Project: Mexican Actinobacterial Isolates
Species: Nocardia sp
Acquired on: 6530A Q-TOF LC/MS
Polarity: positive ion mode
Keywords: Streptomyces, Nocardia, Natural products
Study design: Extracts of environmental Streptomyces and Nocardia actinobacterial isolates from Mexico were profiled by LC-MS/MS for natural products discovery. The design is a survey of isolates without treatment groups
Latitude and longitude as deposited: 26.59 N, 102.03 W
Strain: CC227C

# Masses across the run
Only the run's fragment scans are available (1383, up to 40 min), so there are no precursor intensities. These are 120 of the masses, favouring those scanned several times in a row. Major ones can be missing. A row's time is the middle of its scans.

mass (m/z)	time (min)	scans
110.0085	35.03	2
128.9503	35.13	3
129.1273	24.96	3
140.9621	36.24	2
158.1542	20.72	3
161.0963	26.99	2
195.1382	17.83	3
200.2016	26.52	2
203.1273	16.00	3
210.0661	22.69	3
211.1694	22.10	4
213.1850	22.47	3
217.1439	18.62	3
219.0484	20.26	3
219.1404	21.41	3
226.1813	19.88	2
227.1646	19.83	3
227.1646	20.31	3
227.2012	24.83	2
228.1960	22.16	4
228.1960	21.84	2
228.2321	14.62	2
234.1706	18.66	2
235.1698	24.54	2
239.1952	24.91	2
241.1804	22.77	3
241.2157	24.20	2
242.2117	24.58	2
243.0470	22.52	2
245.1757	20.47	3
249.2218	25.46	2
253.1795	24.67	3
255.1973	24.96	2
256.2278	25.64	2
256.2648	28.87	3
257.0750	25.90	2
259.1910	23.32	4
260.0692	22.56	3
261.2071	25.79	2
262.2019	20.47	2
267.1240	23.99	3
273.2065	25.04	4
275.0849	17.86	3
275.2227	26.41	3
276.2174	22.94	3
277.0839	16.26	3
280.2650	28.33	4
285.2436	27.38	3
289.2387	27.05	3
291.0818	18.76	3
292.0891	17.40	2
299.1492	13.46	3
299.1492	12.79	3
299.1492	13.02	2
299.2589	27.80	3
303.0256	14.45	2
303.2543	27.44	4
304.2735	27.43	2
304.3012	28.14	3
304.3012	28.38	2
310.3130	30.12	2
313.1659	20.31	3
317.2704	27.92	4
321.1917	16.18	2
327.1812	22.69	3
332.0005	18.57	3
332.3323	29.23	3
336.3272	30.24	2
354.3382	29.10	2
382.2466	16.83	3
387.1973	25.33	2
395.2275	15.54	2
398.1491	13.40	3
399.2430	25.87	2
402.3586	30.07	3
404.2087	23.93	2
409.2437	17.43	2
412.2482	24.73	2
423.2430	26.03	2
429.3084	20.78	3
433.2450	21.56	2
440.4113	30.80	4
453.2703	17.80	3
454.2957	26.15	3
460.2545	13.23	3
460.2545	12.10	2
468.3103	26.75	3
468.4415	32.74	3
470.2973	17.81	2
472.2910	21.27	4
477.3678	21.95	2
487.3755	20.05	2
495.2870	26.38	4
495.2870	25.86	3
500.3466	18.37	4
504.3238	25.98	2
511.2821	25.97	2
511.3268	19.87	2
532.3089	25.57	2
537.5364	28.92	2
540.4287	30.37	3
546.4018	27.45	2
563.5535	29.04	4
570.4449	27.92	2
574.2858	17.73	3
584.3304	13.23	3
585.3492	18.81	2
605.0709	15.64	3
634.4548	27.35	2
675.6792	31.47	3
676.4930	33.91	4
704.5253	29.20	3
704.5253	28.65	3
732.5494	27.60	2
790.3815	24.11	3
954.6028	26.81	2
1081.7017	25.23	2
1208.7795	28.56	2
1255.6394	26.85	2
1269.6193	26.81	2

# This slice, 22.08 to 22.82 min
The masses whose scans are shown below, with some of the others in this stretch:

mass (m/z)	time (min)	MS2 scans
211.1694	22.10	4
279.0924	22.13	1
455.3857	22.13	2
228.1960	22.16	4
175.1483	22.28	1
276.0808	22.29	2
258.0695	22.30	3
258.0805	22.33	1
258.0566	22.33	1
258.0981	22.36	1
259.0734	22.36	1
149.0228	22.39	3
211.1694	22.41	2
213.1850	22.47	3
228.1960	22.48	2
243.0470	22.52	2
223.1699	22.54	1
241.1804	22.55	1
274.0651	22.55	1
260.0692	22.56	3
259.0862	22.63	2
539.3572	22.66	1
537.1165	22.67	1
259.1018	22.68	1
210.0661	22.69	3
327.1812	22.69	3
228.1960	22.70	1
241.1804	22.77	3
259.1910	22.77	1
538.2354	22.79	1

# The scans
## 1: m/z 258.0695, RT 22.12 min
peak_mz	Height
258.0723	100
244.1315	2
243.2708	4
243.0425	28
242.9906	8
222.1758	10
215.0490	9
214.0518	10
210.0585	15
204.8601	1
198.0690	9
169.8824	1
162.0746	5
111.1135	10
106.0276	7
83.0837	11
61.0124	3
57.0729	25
Composition C13H12N3OS+; not identified further. A better scan would help confirm this.

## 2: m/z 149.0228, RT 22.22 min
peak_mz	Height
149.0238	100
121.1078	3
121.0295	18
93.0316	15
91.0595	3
Composition C8H5O3+; not identified further.
Assigned peaks: 149.0238 precursor | 121.0295 C7H5O2+ loss of CO | 93.0316 C6H5O+ loss of C2O2

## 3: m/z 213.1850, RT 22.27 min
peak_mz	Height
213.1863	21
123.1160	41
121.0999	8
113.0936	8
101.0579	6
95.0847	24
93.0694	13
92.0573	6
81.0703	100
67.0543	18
Composition C13H25O2+; not identified further.
Assigned peaks: 213.1863 precursor | 123.1160 C9H15+ loss of C4H10O2 | 101.0579 C5H9O2+ | 95.0847 C7H11+ | 93.0694 C7H9+ | 81.0703 C6H9+ | 67.0543 C5H7+

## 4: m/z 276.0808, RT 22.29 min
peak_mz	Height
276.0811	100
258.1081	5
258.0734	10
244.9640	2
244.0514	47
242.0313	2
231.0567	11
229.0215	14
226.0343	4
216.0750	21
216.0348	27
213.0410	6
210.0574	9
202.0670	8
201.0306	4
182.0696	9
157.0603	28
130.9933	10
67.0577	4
Tentatively Collismycin A, COc1cc(-c2ccccn2)nc(C=NO)c1SC (C13H13N3O2S, [M+H]+).
Assigned peaks: 276.0811 precursor | 244.0514 C12H10N3OS+ loss of CH4O | 231.0567 C12H11N2OS+ loss of CH3NO | 216.0750 C11H10N3O2+ loss of C2H4S | 210.0574 C10H12NO2S+ loss of C3H2N2 | 202.0670 C12H12NS+ loss of CH2N2O2 | 182.0696 C11H8N3+ loss of C2H6O2S
Chance of each structure for C13H13N3O2S [M+H]+: Collismycin A, COc1cc(-c2ccccn2)nc(C=NO)c1SC 0.56 | not listed 0.44

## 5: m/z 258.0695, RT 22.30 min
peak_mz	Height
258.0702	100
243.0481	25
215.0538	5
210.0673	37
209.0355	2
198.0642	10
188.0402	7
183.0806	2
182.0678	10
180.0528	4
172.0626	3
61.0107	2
Ion C13H12N3OS+, likely [M+H]+ of C13H11N3OS; structure open.
Assigned peaks: 258.0702 precursor | 210.0673 C12H8N3O+ loss of CH4S | 198.0642 C11H8N3O+ loss of C2H4S | 61.0107 C2H5S+

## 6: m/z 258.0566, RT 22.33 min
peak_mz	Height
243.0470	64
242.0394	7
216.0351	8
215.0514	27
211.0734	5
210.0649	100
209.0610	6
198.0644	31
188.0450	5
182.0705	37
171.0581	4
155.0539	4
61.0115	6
Neutral losses: HNCO to 215.0514. Candidate ion formulas, none certain: C14H12NO2S+ 0.13. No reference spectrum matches.

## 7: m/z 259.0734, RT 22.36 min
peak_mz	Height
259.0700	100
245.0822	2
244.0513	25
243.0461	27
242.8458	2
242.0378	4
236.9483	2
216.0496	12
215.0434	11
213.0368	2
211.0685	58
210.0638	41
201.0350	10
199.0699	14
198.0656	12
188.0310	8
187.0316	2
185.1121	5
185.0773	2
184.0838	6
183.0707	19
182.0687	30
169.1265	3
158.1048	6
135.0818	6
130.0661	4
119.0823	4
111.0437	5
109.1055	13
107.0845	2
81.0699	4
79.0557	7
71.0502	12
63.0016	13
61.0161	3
Ion C13H12N3OS+, likely [M+H]+ of C13H11N3OS; structure open. What was isolated is the M+1 isotope of that ion.

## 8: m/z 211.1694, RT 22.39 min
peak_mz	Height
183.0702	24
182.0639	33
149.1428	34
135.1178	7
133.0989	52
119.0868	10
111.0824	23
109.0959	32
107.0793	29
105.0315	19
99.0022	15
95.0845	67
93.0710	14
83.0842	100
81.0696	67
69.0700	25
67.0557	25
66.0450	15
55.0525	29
Best ion formula, uncertain: C13H23O2+.
Assigned peaks: 135.1178 C10H15+ loss of C3H8O2 | 95.0845 C7H11+ | 93.0710 C7H9+ | 83.0842 C6H11+ | 81.0696 C6H9+ | 69.0700 C5H9+ | 67.0557 C5H7+ | 55.0525 C4H7+

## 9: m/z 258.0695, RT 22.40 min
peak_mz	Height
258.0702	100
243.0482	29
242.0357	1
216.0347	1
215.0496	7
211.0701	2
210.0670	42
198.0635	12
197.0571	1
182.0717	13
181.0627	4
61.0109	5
Ion C13H12N3OS+, likely [M+H]+ of C13H11N3OS; structure open.
Assigned peaks: 258.0702 precursor | 210.0670 C12H8N3O+ loss of CH4S | 198.0635 C11H8N3O+ loss of C2H4S | 182.0717 C11H8N3+ loss of C2H4OS | 61.0109 C2H5S+

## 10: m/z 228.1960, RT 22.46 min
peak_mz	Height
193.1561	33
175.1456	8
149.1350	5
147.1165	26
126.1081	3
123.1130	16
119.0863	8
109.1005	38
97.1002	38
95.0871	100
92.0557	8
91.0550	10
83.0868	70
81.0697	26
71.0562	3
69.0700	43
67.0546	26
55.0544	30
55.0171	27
Composition C13H26NO2+; not identified further.
Assigned peaks: 193.1561 C13H21O+ loss of H2O + NH3 | 147.1165 C11H15+ | 119.0863 C9H11+ | 109.1005 C8H13+ | 97.1002 C7H13+ | 95.0871 C7H11+ | 91.0550 C7H7+ | 83.0868 C6H11+ | 81.0697 C6H9+ | 69.0700 C5H9+ | 67.0546 C5H7+ | 55.0544 C4H7+ | 55.0171 C3H3O+

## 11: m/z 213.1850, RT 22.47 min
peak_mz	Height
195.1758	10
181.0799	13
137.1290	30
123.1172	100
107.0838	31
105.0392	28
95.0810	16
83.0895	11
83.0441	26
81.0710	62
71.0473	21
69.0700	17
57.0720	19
Ion C13H25O2+, likely [M+H]+ of C13H24O2; structure open.
Assigned peaks: 195.1758 C13H23O+ loss of H2O | 123.1172 C9H15+ loss of C4H10O2 | 107.0838 C8H11+ | 81.0710 C6H9+ | 71.0473 C4H7O+ | 69.0700 C5H9+
Chance of each structure for C13H24O2 [M+H]+: 6-Hydroxydihydrotheaspirane, CC1CCC2(O1)C(C)(C)CCCC2(C)O 0.21 | 2,9-dimethyl-6-propan-2-yl-1-oxaspiro[4.4]nonan-9-ol, CC1CCC2(O1)C(C(C)C)CCC2(C)O 0.06 | not listed 0.73

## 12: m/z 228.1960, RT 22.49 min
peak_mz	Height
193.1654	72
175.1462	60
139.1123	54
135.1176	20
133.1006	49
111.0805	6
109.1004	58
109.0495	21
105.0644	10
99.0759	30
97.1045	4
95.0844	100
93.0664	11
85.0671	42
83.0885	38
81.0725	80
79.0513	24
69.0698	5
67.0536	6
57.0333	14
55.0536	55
Composition C13H26NO2+; not identified further.
Assigned peaks: 175.1462 C13H19+ loss of 2 H2O + NH3 | 139.1123 C9H15O+ loss of C4H11NO | 135.1176 C10H15+ | 133.1006 C10H13+ | 111.0805 C7H11O+ | 109.1004 C8H13+ | 95.0844 C7H11+ | 69.0698 C5H9+ | 67.0536 C5H7+ | 57.0333 C3H5O+ | 55.0536 C4H7+

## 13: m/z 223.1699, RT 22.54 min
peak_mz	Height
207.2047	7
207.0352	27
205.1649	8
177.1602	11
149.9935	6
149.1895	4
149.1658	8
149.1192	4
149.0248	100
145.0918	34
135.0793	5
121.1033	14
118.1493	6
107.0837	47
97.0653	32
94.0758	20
Best ion formula, uncertain: C14H23O2+. Another ion of the same compound would help confirm this. Some main peaks are unassigned, so the spectrum may be mixed.

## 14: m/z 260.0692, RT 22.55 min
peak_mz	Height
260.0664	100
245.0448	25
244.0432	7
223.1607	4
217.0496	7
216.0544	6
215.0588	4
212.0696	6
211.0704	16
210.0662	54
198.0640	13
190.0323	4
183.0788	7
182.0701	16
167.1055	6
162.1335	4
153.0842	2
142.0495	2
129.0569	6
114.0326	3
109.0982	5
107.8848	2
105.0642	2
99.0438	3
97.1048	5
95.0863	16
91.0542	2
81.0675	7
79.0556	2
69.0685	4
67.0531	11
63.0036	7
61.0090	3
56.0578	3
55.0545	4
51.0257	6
Low-mass fragments fit 95.0863 C7H11+, 69.0685 C5H9+, 55.0545 C4H7+. Formula: undetermined. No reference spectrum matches.

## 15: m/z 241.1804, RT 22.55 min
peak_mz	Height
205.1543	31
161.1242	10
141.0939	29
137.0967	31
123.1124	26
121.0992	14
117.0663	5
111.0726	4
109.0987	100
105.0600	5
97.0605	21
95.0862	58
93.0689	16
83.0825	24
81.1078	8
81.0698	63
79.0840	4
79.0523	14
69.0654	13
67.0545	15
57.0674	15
Best ion formula, uncertain: C14H25O3+. A better scan would help confirm this. Some main peaks are unassigned, so the spectrum may be mixed.

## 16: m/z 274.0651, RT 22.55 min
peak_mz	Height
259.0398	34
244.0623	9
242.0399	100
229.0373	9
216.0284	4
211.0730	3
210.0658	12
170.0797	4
Neutral losses: CH4O to 242.0399. Candidate ion formulas, none certain: C13H12N3O2S+ 0.75. The first would be C13H11N3O2S as [M+H]+. Under C13H12N3O2S+: assigned ions: 242.0399 C12H8N3OS+, 210.0658 C12H8N3O+. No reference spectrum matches. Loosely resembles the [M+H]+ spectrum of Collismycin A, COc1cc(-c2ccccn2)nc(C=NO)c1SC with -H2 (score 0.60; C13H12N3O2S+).

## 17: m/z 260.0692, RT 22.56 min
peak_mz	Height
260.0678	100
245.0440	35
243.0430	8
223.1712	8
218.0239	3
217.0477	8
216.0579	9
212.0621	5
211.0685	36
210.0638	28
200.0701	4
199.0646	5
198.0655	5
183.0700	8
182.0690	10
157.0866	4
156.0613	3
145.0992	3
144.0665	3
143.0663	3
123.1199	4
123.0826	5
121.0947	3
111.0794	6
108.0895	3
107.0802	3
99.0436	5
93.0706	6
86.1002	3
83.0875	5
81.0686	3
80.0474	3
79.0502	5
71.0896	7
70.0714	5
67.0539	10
Neutral losses: NH3 to 243.0430. Candidate ion formulas, none certain: C9H14N3O4S+ 0.58. The first would be C9H13N3O4S as [M+H]+. Under C9H14N3O4S+: assigned ions: 243.0430 C9H11N2O4S+, 218.0239 C6H8N3O4S+, 211.0685 C9H11N2O4+, 157.0866 C8H13O3+, 144.0665 C6H10NO3+, 111.0794 C7H11O+, 107.0802 C3H11N2O2+, 99.0436 C5H7O2+, 93.0706 C7H9+, 81.0686 C6H9+, 67.0539 C5H7+. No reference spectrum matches.

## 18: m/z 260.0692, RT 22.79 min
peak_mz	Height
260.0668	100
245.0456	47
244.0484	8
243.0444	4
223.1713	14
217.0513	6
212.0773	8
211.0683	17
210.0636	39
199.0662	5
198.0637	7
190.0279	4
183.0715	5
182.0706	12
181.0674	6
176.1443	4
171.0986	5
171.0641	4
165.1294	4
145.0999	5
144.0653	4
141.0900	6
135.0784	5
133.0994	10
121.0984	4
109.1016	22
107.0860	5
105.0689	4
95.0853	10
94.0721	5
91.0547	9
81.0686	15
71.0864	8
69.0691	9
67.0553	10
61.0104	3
Low-mass fragments fit 109.1016 C8H13+, 107.0860 C8H11+, 71.0864 C5H11+, 69.0691 C5H9+, 67.0553 C5H7+. Candidate ion formulas, none certain: C9H14N3O4S+ 0.45; C10H15NO5P+ 0.40. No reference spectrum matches.

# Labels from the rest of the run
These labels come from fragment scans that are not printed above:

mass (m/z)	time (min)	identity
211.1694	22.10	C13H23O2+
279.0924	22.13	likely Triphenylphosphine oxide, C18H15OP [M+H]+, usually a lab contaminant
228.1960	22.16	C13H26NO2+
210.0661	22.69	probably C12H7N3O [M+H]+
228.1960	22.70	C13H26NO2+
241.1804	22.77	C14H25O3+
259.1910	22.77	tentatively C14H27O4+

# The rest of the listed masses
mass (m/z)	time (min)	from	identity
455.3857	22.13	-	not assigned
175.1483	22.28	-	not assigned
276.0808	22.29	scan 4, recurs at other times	tentatively Collismycin A, C13H13N3O2S [M+H]+ (perhaps background, or a peak's tail)
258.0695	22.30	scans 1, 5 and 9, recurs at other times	probably C13H11N3OS [M+H]+ (perhaps background, or a peak's tail)
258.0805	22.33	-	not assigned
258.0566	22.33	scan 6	not assigned
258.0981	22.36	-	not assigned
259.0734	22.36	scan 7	perhaps an isotope peak of C13H12N3OS+
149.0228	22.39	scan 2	C8H5O3+
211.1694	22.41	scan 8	tentatively C13H23O2+
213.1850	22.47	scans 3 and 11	probably C13H24O2 [M+H]+
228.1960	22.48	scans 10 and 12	C13H26NO2+
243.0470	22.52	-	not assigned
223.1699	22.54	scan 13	tentatively C14H23O2+ (the spectrum may be mixed)
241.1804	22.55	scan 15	tentatively C14H25O3+ (the spectrum may be mixed)
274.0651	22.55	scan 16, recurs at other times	not assigned (perhaps background, or a peak's tail)
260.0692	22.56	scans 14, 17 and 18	not assigned
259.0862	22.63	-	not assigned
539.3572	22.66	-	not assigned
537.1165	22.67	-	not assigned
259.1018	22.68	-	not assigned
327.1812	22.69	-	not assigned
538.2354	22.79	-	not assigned